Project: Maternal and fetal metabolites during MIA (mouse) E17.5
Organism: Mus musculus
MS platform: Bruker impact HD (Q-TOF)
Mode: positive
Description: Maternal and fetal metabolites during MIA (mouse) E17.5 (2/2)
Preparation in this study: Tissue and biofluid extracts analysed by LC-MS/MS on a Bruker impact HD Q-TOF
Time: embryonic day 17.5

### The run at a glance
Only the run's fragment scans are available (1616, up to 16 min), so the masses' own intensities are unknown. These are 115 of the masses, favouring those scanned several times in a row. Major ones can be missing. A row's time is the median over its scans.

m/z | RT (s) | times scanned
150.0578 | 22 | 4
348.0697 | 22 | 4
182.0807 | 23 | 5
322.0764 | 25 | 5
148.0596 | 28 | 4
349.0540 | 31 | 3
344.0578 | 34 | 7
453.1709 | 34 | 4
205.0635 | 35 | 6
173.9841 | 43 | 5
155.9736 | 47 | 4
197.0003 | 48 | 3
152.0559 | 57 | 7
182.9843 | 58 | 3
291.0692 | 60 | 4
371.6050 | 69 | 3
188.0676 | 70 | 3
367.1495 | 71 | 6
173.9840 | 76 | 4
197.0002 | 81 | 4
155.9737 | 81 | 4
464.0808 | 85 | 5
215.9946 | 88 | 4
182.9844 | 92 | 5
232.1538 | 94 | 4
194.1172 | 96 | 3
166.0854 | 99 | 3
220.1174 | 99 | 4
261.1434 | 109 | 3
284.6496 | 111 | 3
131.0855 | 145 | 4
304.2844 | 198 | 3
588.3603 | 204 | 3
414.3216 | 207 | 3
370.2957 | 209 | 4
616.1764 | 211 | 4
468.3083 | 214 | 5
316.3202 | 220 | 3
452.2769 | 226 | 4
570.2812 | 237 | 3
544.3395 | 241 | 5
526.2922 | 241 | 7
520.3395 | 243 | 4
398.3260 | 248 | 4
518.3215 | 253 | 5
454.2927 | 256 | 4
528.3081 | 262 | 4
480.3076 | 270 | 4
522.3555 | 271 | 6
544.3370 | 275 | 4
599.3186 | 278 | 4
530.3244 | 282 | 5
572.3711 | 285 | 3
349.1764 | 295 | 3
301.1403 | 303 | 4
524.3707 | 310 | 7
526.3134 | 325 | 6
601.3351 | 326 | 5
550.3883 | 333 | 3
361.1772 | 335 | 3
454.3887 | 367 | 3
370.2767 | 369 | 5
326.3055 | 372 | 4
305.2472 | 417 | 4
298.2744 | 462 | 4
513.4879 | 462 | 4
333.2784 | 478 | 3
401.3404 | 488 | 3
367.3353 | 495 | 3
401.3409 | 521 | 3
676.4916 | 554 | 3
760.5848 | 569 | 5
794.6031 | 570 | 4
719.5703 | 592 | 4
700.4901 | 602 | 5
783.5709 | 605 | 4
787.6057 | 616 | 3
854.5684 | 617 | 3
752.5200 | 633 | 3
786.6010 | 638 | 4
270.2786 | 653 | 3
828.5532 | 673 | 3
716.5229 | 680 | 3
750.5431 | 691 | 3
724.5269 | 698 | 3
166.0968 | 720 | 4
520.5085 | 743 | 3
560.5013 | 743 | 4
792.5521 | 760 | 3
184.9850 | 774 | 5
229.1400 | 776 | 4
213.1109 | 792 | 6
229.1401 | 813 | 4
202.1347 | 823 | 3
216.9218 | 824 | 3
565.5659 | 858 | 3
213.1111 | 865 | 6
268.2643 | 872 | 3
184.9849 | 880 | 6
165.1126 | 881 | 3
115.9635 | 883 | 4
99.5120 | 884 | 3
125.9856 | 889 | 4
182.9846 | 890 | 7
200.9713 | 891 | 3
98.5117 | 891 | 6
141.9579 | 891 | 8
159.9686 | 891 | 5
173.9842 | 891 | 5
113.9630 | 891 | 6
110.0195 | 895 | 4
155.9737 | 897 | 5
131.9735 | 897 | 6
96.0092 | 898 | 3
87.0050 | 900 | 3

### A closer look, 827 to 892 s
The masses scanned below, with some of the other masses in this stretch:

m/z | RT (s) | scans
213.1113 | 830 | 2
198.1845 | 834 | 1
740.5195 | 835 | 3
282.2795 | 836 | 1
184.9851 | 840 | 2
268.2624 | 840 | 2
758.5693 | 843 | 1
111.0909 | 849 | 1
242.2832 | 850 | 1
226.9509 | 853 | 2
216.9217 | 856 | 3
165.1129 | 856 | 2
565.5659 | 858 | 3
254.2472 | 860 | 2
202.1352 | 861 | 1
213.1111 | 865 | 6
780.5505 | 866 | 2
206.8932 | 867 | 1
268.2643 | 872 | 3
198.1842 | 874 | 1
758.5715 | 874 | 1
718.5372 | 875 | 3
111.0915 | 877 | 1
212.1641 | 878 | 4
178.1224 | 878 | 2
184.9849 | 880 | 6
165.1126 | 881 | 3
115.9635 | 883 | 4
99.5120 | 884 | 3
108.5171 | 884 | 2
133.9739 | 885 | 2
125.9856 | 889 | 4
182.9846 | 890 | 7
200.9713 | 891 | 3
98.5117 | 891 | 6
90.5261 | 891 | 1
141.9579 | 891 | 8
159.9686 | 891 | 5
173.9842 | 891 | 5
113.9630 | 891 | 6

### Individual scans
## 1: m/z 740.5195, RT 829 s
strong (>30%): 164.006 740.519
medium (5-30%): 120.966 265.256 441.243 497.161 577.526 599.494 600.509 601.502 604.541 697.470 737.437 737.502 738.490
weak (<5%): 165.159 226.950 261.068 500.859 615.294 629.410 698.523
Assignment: Tentative composition C39H76NNaO8P+.

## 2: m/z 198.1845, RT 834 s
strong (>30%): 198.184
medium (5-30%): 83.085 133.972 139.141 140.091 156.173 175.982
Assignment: Tentative composition C12H24NO+.

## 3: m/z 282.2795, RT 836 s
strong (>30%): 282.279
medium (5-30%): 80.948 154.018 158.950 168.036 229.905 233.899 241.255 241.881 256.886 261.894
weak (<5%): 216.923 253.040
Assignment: Tentative composition C18H36NO+. Possibly formed in the source.

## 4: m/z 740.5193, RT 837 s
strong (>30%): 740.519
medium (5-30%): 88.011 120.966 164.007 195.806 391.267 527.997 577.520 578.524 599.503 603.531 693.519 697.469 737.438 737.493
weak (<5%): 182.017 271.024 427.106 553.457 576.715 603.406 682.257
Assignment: Tentative composition C39H76NNaO8P+.

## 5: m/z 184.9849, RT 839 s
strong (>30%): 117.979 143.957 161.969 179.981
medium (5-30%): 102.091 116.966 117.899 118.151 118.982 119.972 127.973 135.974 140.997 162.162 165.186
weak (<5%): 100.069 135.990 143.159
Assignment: Likely inorganic or metal-containing ion. Confidence 0.80.

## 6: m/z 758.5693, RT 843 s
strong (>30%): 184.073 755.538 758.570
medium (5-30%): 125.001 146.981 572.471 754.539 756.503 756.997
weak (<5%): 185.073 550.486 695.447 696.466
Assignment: Likely formula C42H80NO8P ([M+H]+, ion C42H81NO8P+). Confidence 0.91. Class: Glycerophospholipids.
Peaks: m/z 758.570 C42H81NO8P+ (precursor) | m/z 184.073 C5H15NO4P+

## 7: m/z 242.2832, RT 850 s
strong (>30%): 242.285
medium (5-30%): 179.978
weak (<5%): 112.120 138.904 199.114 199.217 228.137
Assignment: Tentative composition C16H36N+. This scan alone may not settle the call.

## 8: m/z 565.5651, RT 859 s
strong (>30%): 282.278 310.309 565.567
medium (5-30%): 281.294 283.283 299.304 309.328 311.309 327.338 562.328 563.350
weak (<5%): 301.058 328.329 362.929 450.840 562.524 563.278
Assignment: [M+H]+ of C36H72N2O2; probably N-[2-(hexadecanoylamino)ethyl]octadecanamide, CCCCCCCCCCCCCCCCCC(=O)NCCNC(=O)CCCCCCCCCCCCCCC or a near isomer. This scan alone may not settle the call. Confidence 0.73.
Peaks: m/z 565.567 C36H73N2O2+ (precursor) | m/z 310.309 C20H40NO+ | m/z 299.304 C18H39N2O+ | m/z 282.278 C18H36NO+ | m/z 281.294 C18H37N2+

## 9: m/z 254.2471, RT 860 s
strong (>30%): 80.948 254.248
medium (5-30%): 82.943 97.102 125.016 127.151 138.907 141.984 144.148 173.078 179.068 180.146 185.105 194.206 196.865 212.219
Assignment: Tentative composition C16H32NO+. This scan alone may not settle the call.

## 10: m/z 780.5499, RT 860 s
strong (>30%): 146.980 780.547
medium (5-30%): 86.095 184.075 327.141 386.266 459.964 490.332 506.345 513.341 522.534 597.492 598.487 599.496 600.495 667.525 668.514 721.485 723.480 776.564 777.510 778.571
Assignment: Probably PC 34:2, C42H80NO8P, as [M+Na]+. Confidence 0.88.
Peaks: m/z 780.547 C42H80NNaO8P+ (precursor) | m/z 723.480 C38H71NNaO8P+• | m/z 184.075 C12H10NO+ | m/z 146.980 C2H5NaO4P+

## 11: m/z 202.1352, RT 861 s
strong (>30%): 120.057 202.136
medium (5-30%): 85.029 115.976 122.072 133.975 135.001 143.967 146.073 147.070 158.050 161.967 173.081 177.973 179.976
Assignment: Composition C11H21ClN+; not identified further. This scan alone may not settle the call. Confidence 0.90.
Peaks: m/z 202.136 C11H21ClN+ (precursor) | m/z 146.073 C7H13ClN+ | m/z 122.072 C5H13ClN+ | m/z 120.057 C5H11ClN+

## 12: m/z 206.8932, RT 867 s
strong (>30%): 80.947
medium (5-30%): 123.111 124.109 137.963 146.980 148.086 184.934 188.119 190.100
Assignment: Likely inorganic or metal-containing ion. This scan alone may not settle the call. Confidence 0.76.

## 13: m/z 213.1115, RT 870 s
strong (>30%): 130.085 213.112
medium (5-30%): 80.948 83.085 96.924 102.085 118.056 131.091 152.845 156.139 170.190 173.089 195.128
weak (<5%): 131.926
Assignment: By mass alone: 83.085 C6H11+. No formula scored well. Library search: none.

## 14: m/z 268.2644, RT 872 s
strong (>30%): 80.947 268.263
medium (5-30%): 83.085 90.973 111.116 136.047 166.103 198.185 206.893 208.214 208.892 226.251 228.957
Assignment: Tentative composition C17H34NO+. This scan alone may not settle the call.

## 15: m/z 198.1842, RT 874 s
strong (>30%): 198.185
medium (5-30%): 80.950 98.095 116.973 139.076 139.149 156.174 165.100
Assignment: Tentative composition C12H24NO+. This scan alone may not settle the call.

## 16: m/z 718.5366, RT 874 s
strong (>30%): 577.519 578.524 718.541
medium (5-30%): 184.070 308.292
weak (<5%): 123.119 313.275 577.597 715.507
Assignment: Composition C39H77NO8P+; not identified further. This scan alone may not settle the call. Confidence 0.98.
Peaks: m/z 718.541 C39H77NO8P+ (precursor) | m/z 577.519 C37H69O4+

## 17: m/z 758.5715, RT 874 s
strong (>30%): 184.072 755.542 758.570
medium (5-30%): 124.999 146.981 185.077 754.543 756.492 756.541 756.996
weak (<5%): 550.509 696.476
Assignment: Likely formula C42H80NO8P ([M+H]+, ion C42H81NO8P+). Confidence 0.91.
Peaks: m/z 758.570 C42H81NO8P+ (precursor) | m/z 184.072 C5H15NO4P+ | m/z 124.999 C2H6O4P+

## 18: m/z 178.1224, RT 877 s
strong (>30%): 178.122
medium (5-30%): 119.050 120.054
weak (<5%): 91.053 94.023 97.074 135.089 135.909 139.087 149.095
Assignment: Tentative composition C11H16NO+.

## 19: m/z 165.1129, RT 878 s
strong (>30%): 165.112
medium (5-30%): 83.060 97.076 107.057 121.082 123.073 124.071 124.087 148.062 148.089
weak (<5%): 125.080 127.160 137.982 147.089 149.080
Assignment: Composition C8H13N4+; not identified further. This scan alone may not settle the call.

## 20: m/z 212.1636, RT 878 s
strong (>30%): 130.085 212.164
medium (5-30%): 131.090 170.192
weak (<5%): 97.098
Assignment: Composition C12H22NO2+; not identified further. This scan alone may not settle the call. Confidence 0.97.
Chance of each structure for C12H21NO2 [M+H]+: 1-cyclohexylpiperidine-2-carboxylic acid, O=C(O)C1CCCCN1C1CCCCC1 (22%) | 1-(cyclohexylamino)cyclopentane-1-carboxylic acid, O=C(O)C1(NC2CCCCC2)CCCC1 (18%) | cyclohexyl piperidine-2-carboxylate, O=C(OC1CCCCC1)C1CCCCN1 (4%) | not listed (56%)
Peaks: m/z 212.164 C12H22NO2+ (precursor) | m/z 130.085 C6H12NO2+

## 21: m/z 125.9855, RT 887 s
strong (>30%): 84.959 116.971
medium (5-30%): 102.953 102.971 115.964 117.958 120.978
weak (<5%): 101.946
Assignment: Likely inorganic or metal-containing ion. Confidence 0.80.

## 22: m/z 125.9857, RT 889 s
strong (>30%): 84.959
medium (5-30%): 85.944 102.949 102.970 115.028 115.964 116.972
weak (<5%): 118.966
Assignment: Likely inorganic or metal-containing ion. Confidence 0.80.

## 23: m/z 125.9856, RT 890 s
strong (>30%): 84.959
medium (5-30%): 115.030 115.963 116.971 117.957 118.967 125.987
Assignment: Likely inorganic or metal-containing ion. Confidence 0.80.

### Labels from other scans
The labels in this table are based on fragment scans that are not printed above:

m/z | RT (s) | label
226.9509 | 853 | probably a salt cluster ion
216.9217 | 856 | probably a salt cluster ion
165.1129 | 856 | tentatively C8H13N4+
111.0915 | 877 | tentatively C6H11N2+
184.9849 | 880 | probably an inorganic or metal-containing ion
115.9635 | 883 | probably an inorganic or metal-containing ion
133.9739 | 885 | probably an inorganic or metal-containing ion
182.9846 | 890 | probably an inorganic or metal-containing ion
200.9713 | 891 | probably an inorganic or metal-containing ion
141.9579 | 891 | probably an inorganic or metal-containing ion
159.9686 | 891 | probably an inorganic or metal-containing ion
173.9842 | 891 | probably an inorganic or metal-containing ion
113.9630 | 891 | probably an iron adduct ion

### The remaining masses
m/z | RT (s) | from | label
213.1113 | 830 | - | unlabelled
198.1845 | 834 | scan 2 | tentatively C12H24NO+
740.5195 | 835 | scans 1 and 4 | tentatively C39H76NNaO8P+
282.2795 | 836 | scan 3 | tentatively C18H36NO+
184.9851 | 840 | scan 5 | probably an inorganic or metal-containing ion
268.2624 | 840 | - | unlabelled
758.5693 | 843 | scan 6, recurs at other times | probably C42H80NO8P [M+H]+ (perhaps background, or a peak's tail)
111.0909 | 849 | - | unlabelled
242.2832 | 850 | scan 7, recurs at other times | tentatively C16H36N+ (perhaps background, or a peak's tail)
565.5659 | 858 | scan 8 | likely N-[2-(hexadecanoylamino)ethyl]octadecanamide or an isomer, C36H72N2O2 [M+H]+, usually a lab contaminant
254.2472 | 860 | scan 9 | tentatively C16H32NO+
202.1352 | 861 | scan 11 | probably C11H21ClN+
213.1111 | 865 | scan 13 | unlabelled
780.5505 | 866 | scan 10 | likely PC 34:2, C42H80NO8P [M+Na]+
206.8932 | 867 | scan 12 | probably an inorganic or metal-containing ion
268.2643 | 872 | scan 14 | tentatively C17H34NO+
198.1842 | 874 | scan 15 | tentatively C12H24NO+
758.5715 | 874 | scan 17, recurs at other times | probably C42H80NO8P [M+H]+ (perhaps background, or a peak's tail)
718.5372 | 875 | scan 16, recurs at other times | probably C39H77NO8P+ (perhaps background, or a peak's tail)
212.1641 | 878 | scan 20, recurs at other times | probably C12H22NO2+ (perhaps background, or a peak's tail)
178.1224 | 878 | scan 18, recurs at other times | tentatively C11H16NO+ (perhaps background, or a peak's tail)
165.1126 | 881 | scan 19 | probably C8H13N4+
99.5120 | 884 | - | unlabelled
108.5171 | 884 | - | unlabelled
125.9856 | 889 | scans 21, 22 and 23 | probably an inorganic or metal-containing ion
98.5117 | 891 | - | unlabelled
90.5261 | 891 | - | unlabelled